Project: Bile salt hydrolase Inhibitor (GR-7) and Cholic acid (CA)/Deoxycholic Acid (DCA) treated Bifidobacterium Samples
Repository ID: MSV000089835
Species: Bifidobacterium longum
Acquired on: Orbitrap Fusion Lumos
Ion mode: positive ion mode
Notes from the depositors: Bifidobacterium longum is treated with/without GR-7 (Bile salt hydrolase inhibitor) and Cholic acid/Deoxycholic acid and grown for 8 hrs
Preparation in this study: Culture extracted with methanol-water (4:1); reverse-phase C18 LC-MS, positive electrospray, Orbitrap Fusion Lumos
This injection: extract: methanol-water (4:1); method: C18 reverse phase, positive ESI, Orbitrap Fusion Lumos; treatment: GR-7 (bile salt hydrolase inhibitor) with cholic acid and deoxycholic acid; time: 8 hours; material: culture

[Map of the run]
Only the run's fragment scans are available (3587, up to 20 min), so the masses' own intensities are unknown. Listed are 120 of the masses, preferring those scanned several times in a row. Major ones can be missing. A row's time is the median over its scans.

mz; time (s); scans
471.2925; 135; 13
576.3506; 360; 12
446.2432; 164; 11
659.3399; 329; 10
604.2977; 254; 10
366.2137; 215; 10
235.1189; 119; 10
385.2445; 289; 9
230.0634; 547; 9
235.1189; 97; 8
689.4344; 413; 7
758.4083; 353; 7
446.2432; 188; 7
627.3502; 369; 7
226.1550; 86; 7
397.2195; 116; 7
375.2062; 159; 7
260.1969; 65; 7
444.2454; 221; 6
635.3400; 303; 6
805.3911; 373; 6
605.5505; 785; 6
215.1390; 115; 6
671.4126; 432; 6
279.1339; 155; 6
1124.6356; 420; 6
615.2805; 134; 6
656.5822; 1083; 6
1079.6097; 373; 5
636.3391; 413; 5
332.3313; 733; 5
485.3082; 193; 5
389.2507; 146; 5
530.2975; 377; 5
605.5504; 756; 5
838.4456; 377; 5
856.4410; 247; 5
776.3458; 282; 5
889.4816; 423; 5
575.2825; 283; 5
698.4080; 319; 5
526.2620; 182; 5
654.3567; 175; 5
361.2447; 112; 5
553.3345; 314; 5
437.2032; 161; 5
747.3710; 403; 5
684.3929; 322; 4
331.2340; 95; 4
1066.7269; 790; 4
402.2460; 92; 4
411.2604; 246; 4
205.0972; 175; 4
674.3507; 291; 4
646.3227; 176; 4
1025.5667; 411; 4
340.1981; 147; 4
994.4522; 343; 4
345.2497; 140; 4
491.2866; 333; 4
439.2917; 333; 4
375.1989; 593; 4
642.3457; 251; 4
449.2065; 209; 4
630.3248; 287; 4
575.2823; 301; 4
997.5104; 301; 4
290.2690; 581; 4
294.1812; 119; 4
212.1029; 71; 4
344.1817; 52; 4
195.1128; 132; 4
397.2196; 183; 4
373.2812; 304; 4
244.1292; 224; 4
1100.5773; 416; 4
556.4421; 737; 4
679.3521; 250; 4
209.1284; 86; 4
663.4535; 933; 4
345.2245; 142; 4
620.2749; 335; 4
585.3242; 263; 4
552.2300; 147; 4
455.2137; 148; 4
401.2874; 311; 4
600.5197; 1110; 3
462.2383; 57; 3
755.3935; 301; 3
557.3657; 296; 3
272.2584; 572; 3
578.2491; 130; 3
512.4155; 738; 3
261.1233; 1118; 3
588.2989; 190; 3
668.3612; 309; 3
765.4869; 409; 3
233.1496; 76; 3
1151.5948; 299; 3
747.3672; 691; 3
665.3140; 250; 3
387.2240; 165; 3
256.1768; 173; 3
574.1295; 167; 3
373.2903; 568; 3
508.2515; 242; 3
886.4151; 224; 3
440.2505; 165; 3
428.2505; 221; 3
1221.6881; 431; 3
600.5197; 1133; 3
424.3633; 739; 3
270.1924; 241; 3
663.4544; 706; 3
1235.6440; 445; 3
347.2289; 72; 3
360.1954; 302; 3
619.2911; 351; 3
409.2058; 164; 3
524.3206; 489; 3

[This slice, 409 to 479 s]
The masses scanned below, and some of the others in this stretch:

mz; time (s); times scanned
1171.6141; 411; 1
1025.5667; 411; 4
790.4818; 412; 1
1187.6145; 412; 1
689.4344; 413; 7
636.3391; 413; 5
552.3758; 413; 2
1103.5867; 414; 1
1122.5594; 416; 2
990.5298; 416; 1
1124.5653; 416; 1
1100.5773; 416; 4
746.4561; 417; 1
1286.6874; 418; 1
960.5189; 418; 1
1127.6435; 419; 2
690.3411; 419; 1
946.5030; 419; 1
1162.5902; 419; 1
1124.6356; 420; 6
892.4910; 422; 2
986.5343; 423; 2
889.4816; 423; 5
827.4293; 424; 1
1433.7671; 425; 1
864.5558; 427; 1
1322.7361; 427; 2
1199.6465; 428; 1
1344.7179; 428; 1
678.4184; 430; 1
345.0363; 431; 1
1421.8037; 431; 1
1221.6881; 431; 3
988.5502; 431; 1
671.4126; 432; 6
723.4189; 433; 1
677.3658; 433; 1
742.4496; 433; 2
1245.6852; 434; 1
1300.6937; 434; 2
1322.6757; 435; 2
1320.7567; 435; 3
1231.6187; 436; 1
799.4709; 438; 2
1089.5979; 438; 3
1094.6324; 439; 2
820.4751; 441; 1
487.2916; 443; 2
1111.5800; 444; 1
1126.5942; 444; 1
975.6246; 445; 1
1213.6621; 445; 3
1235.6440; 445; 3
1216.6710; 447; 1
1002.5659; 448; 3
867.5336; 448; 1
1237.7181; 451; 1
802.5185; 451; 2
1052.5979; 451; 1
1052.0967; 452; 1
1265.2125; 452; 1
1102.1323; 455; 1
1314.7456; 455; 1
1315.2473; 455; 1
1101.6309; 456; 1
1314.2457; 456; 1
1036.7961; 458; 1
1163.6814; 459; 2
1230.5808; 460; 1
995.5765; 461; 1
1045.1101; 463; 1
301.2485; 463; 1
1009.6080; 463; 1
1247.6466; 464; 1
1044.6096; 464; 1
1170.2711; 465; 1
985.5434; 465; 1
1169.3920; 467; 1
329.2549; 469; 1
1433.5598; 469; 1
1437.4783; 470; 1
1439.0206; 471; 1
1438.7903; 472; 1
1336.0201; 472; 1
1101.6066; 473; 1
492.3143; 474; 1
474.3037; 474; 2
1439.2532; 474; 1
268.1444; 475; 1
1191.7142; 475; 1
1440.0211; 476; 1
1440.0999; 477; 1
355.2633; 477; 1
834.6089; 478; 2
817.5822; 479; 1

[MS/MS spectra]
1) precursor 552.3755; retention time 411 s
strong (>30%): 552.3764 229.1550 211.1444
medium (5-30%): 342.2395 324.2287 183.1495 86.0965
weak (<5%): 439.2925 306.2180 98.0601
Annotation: Likely formula C28H49N5O6 ([M+H]+, ion C28H50N5O6+). Estimated probability 1.00.
Possible structures for C28H49N5O6 [M+H]+ (probability):
- CC(C)CC(N)C(=O)N1CCCC1C(=O)NC(CC(C)C)C(=O)N1CCCC1C(=O)NC(CC(C)C)C(=O)O: 0.33
- CCC(C)C(N)C(=O)N1CCCC1C(=O)NC(C(=O)N1CCCC1C(=O)NC(C(=O)O)C(C)CC)C(C)CC (in silico): 0.10
- something else: 0.57
Peaks:
- 552.3764 = precursor
- 324.2287 = C17H30N3O3+
- 229.1550 = C11H21N2O3+
- 211.1444 = C11H19N2O2+
- 183.1495 = C10H19N2O+
- 86.0965 = C5H12N+

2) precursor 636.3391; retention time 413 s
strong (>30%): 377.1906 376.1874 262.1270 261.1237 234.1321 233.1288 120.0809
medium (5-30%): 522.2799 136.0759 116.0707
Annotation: Likely formula C34H45N5O7 ([M+H]+, ion C34H46N5O7+). Estimated probability 0.97.
Possible structures for C34H45N5O7 [M+H]+ (probability):
- CCC(C)C(NC(=O)C(N)Cc1ccccc1)C(=O)N1CCCC1C(=O)NC(Cc1ccc(O)cc1)C(=O)N1CCCC1C(=O)O (in silico): 0.07
- CC(C)CC(NC(=O)C(N)Cc1ccccc1)C(=O)N1CCCC1C(=O)NC(Cc1ccc(O)cc1)C(=O)N1CCCC1C(=O)O (in silico): 0.05
- something else: 0.88
Peaks:
- 377.1906 = C14H27N5O7+•
- 261.1237 = C14H17N2O3+
- 233.1288 = C13H17N2O2+
- 136.0759 = C8H10NO+
- 120.0809 = C8H10N+
- 116.0707 = C5H10NO2+

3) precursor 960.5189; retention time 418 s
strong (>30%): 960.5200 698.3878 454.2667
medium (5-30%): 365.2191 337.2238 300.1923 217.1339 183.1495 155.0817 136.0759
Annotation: Likely formula C49H69N9O11 ([M+H]+, ion C49H70N9O11+). Estimated probability 0.93.
Peaks:
- 960.5200 = precursor
- 337.2238 = C17H29N4O3+
- 217.1339 = C13H17N2O+
- 183.1495 = C10H19N2O+
- 155.0817 = C7H11N2O2+
- 136.0759 = C8H10NO+

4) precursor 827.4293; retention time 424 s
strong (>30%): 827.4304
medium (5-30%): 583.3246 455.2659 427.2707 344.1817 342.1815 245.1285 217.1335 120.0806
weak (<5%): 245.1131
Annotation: Likely formula C40H58N8O11 ([M+H]+, ion C40H59N8O11+). Estimated probability 0.87.
Peaks:
- 827.4304 = precursor
- 427.2707 = C24H35N4O3+
- 342.1815 = C19H24N3O3+
- 245.1285 = C14H17N2O2+
- 245.1131 = C10H17N2O5+
- 217.1335 = C13H17N2O+
- 120.0806 = C8H10N+

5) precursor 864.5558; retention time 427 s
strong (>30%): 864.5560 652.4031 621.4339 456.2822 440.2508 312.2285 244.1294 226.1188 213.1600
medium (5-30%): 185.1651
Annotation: Likely formula C42H73N9O10 ([M+H]+, ion C42H74N9O10+). Estimated probability 0.94.
Peaks:
- 864.5560 = precursor
- 312.2285 = C16H30N3O3+
- 226.1188 = C10H16N3O3+
- 213.1600 = C11H21N2O2+
- 185.1651 = C10H21N2O+

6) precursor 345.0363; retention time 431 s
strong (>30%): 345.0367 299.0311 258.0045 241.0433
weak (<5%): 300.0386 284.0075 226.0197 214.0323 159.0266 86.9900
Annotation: Likely formula C16H12N2O3S2 ([M+H]+, ion C16H13N2O3S2+). Estimated probability 0.96.
Possible structures for C16H12N2O3S2 [M+H]+ (probability):
- O=C(O)C1CSC(C2=NC3=CC(C=c4cc(O)ccc4=C3)S2)=N1: 0.12
- COc1ccc2c(ccc3nc(C4=NC(C(=O)O)CS4)sc32)c1 (in silico): 0.10
- O=C(O)C1CSC(c2cc(O)c3c(c2)Sc2ccccc2N3)=N1 (in silico): 0.03
- something else: 0.75
Peaks:
- 345.0367 = precursor
- 299.0311 = C15H11N2OS2+ (CH2O2 lost)
- 258.0045 = C13H8NOS2+ (C3H5NO2 lost)
- 241.0433 = C13H9N2OS+
- 86.9900 = C3H3OS+

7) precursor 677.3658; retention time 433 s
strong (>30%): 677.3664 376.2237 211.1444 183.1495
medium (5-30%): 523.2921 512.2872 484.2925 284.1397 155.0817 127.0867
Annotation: Likely formula C36H48N6O7 ([M+H]+, ion C36H49N6O7+). Estimated probability 0.99.
Peaks:
- 677.3664 = precursor
- 523.2921 = C29H39N4O5+
- 512.2872 = C27H38N5O5+
- 376.2237 = C20H30N3O4+
- 284.1397 = C16H18N3O2+
- 211.1444 = C11H19N2O2+
- 183.1495 = C10H19N2O+
- 155.0817 = C7H11N2O2+
- 127.0867 = C6H11N2O+

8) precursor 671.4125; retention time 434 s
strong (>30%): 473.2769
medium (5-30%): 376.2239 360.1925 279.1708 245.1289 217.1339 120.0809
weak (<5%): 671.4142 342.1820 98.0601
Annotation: Likely formula C35H54N6O7 ([M+H]+, ion C35H55N6O7+). Estimated probability 1.00.
Possible structures for C35H54N6O7 [M+H]+ (probability):
- CC(C)CC(NC(=O)C(Cc1ccccc1)NC(=O)C1CCCN1C(=O)C1CCCN1C(=O)C(NC(=O)C(N)C(C)C)C(C)C)C(=O)O: 0.47
- CCC(C)C(NC(=O)C(Cc1ccccc1)NC(=O)C1CCCN1C(=O)C1CCCN1C(=O)C(NC(=O)C(N)C(C)C)C(C)C)C(=O)O (in silico): 0.03
- something else: 0.50
Peaks:
- 671.4142 = precursor
- 473.2769 = C27H39NO6+•
- 376.2239 = C22H32O5+•
- 279.1708 = C15H23N2O3+
- 245.1289 = C14H17N2O2+
- 217.1339 = C13H17N2O+
- 120.0809 = C8H10N+

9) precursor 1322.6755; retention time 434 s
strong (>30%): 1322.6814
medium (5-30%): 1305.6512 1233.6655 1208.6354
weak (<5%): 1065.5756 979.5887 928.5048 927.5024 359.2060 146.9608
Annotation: Unassigned.

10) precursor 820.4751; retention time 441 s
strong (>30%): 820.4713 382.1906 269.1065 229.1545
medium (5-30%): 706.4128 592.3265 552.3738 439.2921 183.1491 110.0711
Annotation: Low-mass fragments fit 110.0711 C5H8N3+. Often a marker: 110.0711 (histidine immonium); isomers are possible.

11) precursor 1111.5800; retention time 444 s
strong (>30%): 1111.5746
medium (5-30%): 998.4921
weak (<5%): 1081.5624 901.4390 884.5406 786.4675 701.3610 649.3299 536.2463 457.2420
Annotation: Likely formula C55H80N10O13 ([M+Na]+, ion C55H80N10NaO13+). This ion alone may not settle the call. Estimated probability 0.91.
Peaks:
- 1111.5746 = precursor
- 998.4921 = C49H69N9NaO12+

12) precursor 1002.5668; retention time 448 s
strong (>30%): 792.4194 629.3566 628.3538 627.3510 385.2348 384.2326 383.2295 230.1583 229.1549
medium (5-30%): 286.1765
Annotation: Likely formula C52H75N9O11 ([M+H]+, ion C52H76N9O11+). A better scan would help confirm this. Estimated probability 0.75.
Peaks:
- 229.1549 = C11H21N2O3+

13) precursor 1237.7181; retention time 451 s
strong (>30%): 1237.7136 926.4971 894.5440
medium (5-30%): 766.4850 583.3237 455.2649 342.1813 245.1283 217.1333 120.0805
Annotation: Low-mass fragments fit 120.0805 C8H10N+.

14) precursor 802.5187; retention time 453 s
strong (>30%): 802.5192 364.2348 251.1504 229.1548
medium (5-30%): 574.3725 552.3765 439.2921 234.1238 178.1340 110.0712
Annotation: Tentatively CC(C)CC(N)C(=O)NC(Cc1cnc[nH]1)C(=O)NC(CC(C)C)C(=O)N1CCCC1C(=O)NC(CC(C)C)C(=O)N1CCCC1C(=O)NC(CC(C)C)C(=O)O or a related isomer (C40H67N9O8, [M+H]+). Estimated probability 0.57.
Peaks:
- 802.5192 = precursor
- 574.3725 = C33H52NO7+
- 364.2348 = C18H30N5O3+
- 251.1504 = C12H19N4O2+
- 234.1238 = C12H16N3O2+
- 229.1548 = C11H21N2O3+
- 178.1340 = C10H16N3+
- 110.0712 = C5H8N3+

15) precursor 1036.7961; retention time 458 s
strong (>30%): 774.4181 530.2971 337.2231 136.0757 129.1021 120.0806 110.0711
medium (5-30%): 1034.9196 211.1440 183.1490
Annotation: Low-mass fragments fit 136.0757 C8H10NO+, 129.1021 C6H13N2O+, 120.0806 C8H10N+, 110.0711 C5H8N3+. Often a marker: 136.0757 (tyrosine immonium), 120.0806 (phenylalanine immonium), 110.0711 (histidine immonium); isomers are possible.

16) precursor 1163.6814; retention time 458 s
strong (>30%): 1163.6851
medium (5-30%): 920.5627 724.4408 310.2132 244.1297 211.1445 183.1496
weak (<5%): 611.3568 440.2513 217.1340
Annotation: Not annotated.

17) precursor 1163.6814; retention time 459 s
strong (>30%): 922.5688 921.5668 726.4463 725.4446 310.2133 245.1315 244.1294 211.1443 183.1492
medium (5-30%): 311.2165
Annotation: No confident match or formula.

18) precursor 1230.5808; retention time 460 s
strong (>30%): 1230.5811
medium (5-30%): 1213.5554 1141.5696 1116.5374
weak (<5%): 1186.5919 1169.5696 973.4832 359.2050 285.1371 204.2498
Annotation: Neutral losses: NH3 to 1213.5554, CO2 to 1186.5919.

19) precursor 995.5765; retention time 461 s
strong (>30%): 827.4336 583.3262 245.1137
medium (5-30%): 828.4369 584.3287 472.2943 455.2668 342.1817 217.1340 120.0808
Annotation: Low-mass fragments fit 120.0808 C8H10N+.

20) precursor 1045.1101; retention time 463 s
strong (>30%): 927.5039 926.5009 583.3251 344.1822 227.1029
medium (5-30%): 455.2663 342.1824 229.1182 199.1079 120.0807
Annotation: Low-mass fragments fit 120.0807 C8H10N+.

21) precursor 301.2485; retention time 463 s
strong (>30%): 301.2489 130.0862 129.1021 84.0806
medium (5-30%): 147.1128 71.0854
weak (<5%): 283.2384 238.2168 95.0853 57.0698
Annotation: [M+H]+ of Lys-C10:0 (C16H32N2O3); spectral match. CCCCCCCCCC(=O)NC(CCCCN)C(=O)O The isomer C10:0 N-Acyl Lysine (CCCCCCCCCC(=O)NCCCCC(N)C(=O)O) fits about as well.
Peaks:
- 301.2489 = precursor
- 283.2384 = C16H31N2O2+ (H2O lost)
- 238.2168 = C15H28NO+ (CH5NO2 lost)
- 147.1128 = C6H15N2O2+
- 130.0862 = C6H12NO2+
- 129.1021 = C6H13N2O+
- 95.0853 = C7H11+
- 84.0806 = C5H10N+
- 71.0854 = C5H11+
- 57.0698 = C4H9+

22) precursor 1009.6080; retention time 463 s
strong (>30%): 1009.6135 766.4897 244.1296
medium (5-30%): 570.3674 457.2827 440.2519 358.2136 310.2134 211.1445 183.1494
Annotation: Unknown.

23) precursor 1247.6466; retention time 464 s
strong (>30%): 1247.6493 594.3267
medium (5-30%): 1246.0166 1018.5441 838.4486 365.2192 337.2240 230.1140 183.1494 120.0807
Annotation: Low-mass fragments fit 120.0807 C8H10N+. Often a marker: 120.0807 (phenylalanine immonium); isomers are possible.

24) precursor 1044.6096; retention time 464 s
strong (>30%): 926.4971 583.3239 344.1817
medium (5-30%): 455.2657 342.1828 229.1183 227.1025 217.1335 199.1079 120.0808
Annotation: Low-mass fragments fit 120.0808 C8H10N+.

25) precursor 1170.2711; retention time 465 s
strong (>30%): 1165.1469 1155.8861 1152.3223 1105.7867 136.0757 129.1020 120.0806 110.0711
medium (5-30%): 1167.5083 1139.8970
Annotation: Low-mass fragments fit 136.0757 C8H10NO+, 129.1020 C6H13N2O+, 120.0806 C8H10N+, 110.0711 C5H8N3+. Often a marker: 136.0757 (tyrosine immonium), 120.0806 (phenylalanine immonium), 110.0711 (histidine immonium); isomers are possible.

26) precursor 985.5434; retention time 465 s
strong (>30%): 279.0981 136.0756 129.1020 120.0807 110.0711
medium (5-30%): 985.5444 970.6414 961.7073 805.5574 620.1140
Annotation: Low-mass fragments fit 136.0756 C8H10NO+, 129.1020 C6H13N2O+, 120.0807 C8H10N+, 110.0711 C5H8N3+. Often a marker: 136.0756 (tyrosine immonium), 120.0807 (phenylalanine immonium), 110.0711 (histidine immonium); isomers are possible.

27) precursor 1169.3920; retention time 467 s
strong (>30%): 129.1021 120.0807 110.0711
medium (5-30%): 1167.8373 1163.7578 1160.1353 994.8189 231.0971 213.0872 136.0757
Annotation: Low-mass fragments fit 136.0757 C8H10NO+, 129.1021 C6H13N2O+, 120.0807 C8H10N+, 110.0711 C5H8N3+. Often a marker: 136.0757 (tyrosine immonium), 120.0807 (phenylalanine immonium), 110.0711 (histidine immonium); isomers are possible.

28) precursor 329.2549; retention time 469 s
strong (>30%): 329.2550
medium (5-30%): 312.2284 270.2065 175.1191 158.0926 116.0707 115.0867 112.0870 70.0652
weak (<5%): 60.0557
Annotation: [M+H]+, C16H32N4O3, CCCCCCCCCC(=O)NC(CCCN=C(N)N)C(=O)O, C10:0 N-Acyl Arginine [level 2].
Peaks:
- 329.2550 = precursor
- 312.2284 = C16H30N3O3+ (NH3 lost)
- 270.2065 = C15H28NO3+ from *CCCC(NC(=O)CCCCCCCCC)C(=O)O
- 175.1191 = C6H15N4O2+ from *NC(CCCN=C(N)N)C(=O)O
- 158.0926 = C6H12N3O2+ from *C(CCCN=C(N)N)C(=O)O
- 116.0707 = C5H10NO2+
- 115.0867 = C5H11N2O+
- 112.0870 = C5H10N3+
- 70.0652 = C4H8N+

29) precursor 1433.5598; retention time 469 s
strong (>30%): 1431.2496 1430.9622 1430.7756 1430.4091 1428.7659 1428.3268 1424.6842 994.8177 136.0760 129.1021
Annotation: Low-mass fragments fit 136.0760 C8H10NO+, 129.1021 C6H13N2O+. Often a marker: 136.0760 (tyrosine immonium); isomers are possible.

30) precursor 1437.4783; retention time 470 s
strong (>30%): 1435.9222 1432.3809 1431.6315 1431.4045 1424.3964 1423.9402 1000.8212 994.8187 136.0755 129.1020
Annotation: Low-mass fragments fit 136.0755 C8H10NO+, 129.1020 C6H13N2O+. Often a marker: 136.0755 (tyrosine immonium); isomers are possible.

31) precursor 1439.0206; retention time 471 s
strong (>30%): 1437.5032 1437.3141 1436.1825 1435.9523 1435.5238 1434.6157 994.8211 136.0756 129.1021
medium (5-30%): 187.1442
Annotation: Low-mass fragments fit 136.0756 C8H10NO+, 129.1021 C6H13N2O+. Often a marker: 136.0756 (tyrosine immonium); isomers are possible.

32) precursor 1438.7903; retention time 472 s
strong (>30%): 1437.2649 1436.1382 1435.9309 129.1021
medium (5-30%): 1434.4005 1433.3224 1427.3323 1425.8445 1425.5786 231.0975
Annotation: Low-mass fragments fit 129.1021 C6H13N2O+.

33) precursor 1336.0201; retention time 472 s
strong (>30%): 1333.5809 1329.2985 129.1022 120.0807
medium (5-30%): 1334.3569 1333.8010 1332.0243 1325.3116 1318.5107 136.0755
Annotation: Low-mass fragments fit 136.0755 C8H10NO+, 129.1022 C6H13N2O+, 120.0807 C8H10N+. Often a marker: 136.0755 (tyrosine immonium), 120.0807 (phenylalanine immonium); isomers are possible.

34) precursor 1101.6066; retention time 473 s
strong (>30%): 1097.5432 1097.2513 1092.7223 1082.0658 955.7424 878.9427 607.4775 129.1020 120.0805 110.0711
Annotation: Low-mass fragments fit 129.1020 C6H13N2O+, 120.0805 C8H10N+, 110.0711 C5H8N3+. Often a marker: 120.0805 (phenylalanine immonium), 110.0711 (histidine immonium); isomers are possible.

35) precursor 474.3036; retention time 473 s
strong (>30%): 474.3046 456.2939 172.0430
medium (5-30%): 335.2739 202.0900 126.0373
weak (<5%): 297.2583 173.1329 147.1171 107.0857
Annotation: Best ion formula, uncertain: C28H44NO3S+. This ion alone may not settle the call. Estimated probability 0.76.
Peaks:
- 474.3046 = precursor
- 456.2939 = C28H42NO2S+ (H2O lost)
- 335.2739 = C25H35+
- 297.2583 = C22H33+
- 202.0900 = C9H16NO2S+
- 173.1329 = C13H17+
- 172.0430 = C7H10NO2S+
- 147.1171 = C11H15+
- 126.0373 = C6H8NS+
- 107.0857 = C8H11+

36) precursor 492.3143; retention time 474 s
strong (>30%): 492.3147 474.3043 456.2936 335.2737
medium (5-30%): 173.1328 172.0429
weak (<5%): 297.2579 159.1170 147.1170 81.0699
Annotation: Best ion formula, uncertain: C28H46NO4S+. Estimated probability 0.78.
Peaks:
- 492.3147 = precursor
- 474.3043 = C28H44NO3S+ (H2O lost)
- 456.2936 = C28H42NO2S+ (2 H2O lost)
- 335.2737 = C25H35+
- 173.1328 = C13H17+
- 172.0429 = C7H10NO2S+
- 159.1170 = C12H15+
- 147.1170 = C11H15+
- 81.0699 = C6H9+

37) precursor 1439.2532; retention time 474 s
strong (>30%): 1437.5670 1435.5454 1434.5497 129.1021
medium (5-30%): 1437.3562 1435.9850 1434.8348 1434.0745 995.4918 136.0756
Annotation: Low-mass fragments fit 136.0756 C8H10NO+, 129.1021 C6H13N2O+. Often a marker: 136.0756 (tyrosine immonium); isomers are possible.

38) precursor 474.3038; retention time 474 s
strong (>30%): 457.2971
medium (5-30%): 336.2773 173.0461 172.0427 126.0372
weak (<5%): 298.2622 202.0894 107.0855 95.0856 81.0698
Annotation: Best ion formula, uncertain: C28H44NO3S+. This ion alone may not settle the call.

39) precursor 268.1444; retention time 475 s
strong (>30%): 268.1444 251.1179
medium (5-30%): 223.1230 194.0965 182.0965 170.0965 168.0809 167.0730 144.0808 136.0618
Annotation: Likely formula C16H17N3O ([M+H]+, ion C16H18N3O+). Estimated probability 0.98.
Possible structures for C16H17N3O [M+H]+ (probability):
- NC(=O)C1=CN2CCc3c([nH]c4ccccc34)C2CC1 (in silico): 0.15
- something else: 0.85
Peaks:
- 268.1444 = precursor
- 251.1179 = C16H15N2O+ (NH3 lost)
- 223.1230 = C15H15N2+ (CH3NO lost)
- 194.0965 = C14H12N+ (C2H6N2O lost)
- 182.0965 = C13H12N+ (C3H6N2O lost)
- 170.0965 = C12H12N+ (C4H6N2O lost)
- 168.0809 = C12H10N+
- 144.0808 = C10H10N+

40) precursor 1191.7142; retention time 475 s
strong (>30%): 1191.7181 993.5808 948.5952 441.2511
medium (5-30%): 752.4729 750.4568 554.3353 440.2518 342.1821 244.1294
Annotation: Likely formula C60H94N12O13 ([M+H]+, ion C60H95N12O13+). Estimated probability 0.75.
Peaks:
- 1191.7181 = precursor
- 441.2511 = C25H29N8+
- 440.2518 = C21H30N9O2+
- 342.1821 = C21H26O4+•

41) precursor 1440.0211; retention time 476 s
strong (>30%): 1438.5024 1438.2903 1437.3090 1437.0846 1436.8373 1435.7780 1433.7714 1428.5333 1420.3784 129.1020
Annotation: Low-mass fragments fit 129.1020 C6H13N2O+.

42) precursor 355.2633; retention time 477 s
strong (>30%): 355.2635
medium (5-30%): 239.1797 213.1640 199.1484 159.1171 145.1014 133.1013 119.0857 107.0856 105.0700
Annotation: The ion is C24H35O2+. Estimated probability 1.00. Class: Steroids and steroid derivatives.
Peaks:
- 355.2635 = precursor
- 239.1797 = C18H23+
- 213.1640 = C16H21+
- 199.1484 = C15H19+
- 159.1171 = C12H15+
- 145.1014 = C11H13+
- 133.1013 = C10H13+
- 119.0857 = C9H11+
- 107.0856 = C8H11+
- 105.0700 = C8H9+

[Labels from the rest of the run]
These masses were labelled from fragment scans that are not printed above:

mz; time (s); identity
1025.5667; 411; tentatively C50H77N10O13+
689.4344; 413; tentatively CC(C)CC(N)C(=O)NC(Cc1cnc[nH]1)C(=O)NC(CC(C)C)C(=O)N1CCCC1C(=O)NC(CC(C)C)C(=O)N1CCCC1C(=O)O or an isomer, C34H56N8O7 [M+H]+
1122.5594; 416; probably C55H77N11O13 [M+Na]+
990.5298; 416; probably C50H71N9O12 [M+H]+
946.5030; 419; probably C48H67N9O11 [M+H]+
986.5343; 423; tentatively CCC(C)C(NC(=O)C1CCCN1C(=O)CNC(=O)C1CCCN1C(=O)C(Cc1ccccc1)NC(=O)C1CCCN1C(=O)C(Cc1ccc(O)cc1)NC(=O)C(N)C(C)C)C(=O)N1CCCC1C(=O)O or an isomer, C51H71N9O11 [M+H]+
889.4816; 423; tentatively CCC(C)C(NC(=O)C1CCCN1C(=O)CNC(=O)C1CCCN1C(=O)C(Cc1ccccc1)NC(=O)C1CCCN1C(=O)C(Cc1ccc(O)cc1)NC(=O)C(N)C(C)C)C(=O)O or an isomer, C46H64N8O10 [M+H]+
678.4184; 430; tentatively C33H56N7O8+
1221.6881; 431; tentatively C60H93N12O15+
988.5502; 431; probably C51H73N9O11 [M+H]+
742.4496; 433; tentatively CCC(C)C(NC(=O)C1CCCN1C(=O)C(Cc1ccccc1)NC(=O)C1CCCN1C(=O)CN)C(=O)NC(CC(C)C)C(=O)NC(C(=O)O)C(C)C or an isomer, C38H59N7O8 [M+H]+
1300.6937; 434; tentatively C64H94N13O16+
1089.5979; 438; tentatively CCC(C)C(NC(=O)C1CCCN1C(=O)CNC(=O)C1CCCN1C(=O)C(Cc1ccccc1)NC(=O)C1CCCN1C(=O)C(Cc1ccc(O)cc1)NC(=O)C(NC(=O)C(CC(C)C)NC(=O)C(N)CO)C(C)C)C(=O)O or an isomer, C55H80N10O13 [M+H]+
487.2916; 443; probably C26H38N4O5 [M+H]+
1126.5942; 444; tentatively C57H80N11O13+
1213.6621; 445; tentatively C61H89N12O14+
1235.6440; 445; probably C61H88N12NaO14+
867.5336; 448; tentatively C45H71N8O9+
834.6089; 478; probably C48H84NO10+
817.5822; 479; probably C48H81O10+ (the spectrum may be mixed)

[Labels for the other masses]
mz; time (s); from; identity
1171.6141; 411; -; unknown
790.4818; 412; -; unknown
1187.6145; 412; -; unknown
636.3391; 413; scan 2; probably C34H45N5O7 [M+H]+
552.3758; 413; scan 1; probably C28H49N5O6 [M+H]+
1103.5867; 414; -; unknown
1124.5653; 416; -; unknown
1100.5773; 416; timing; probably [M+H]+ of the molecule that gives 1122.5594 (C55H77N11O13)
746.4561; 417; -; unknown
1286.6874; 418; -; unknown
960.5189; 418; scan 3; probably C49H69N9O11 [M+H]+
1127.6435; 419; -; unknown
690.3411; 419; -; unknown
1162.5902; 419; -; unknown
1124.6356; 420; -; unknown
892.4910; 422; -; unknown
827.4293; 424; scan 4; probably C40H58N8O11 [M+H]+
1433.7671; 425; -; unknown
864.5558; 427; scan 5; probably C42H73N9O10 [M+H]+
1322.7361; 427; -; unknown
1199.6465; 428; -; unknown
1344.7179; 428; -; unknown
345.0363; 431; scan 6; probably C16H12N2O3S2 [M+H]+
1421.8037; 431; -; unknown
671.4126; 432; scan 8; probably C35H54N6O7 [M+H]+
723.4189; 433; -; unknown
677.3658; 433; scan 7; probably C36H48N6O7 [M+H]+
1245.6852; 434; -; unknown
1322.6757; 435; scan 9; unknown
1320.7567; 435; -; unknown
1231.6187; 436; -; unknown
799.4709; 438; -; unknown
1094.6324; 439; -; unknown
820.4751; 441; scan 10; unknown
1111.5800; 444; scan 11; probably C55H80N10O13 [M+Na]+
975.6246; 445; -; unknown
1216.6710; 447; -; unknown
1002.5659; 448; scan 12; probably C52H75N9O11 [M+H]+
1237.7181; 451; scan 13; unknown
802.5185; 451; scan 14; tentatively CC(C)CC(N)C(=O)NC(Cc1cnc[nH]1)C(=O)NC(CC(C)C)C(=O)N1CCCC1C(=O)NC(CC(C)C)C(=O)N1CCCC1C(=O)NC(CC(C)C)C(=O)O or an isomer, C40H67N9O8 [M+H]+
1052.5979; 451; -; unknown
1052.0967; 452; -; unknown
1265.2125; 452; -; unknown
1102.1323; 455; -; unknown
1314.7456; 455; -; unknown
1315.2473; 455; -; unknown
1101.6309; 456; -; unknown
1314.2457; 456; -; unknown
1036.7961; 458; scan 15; unknown
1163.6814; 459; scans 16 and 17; unknown
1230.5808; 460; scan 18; unknown
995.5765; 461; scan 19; unknown
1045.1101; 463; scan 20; unknown
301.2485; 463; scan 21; putatively Lys-C10:0 or an isomer, C16H32N2O3 [M+H]+
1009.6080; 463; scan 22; unknown
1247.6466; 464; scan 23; unknown
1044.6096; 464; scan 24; unknown
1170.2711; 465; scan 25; unknown
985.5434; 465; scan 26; unknown
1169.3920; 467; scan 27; unknown
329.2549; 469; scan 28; putatively C10:0 N-Acyl Arginine, C16H32N4O3 [M+H]+
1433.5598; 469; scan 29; unknown
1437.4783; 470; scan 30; unknown
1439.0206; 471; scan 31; unknown
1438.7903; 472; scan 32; unknown
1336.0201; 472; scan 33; unknown
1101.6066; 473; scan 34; unknown
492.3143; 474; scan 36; tentatively C28H46NO4S+
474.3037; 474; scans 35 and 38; tentatively C28H44NO3S+
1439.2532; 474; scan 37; unknown
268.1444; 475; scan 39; probably C16H17N3O [M+H]+
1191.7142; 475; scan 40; probably C60H94N12O13 [M+H]+
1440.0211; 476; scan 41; unknown
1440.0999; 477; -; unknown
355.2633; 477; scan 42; C24H35O2+

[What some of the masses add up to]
- At 416 s, 2 masses probably come from one molecule, C55H77N11O13: 1122.5594 [M+Na]+ and 1100.5773 [M+H]+.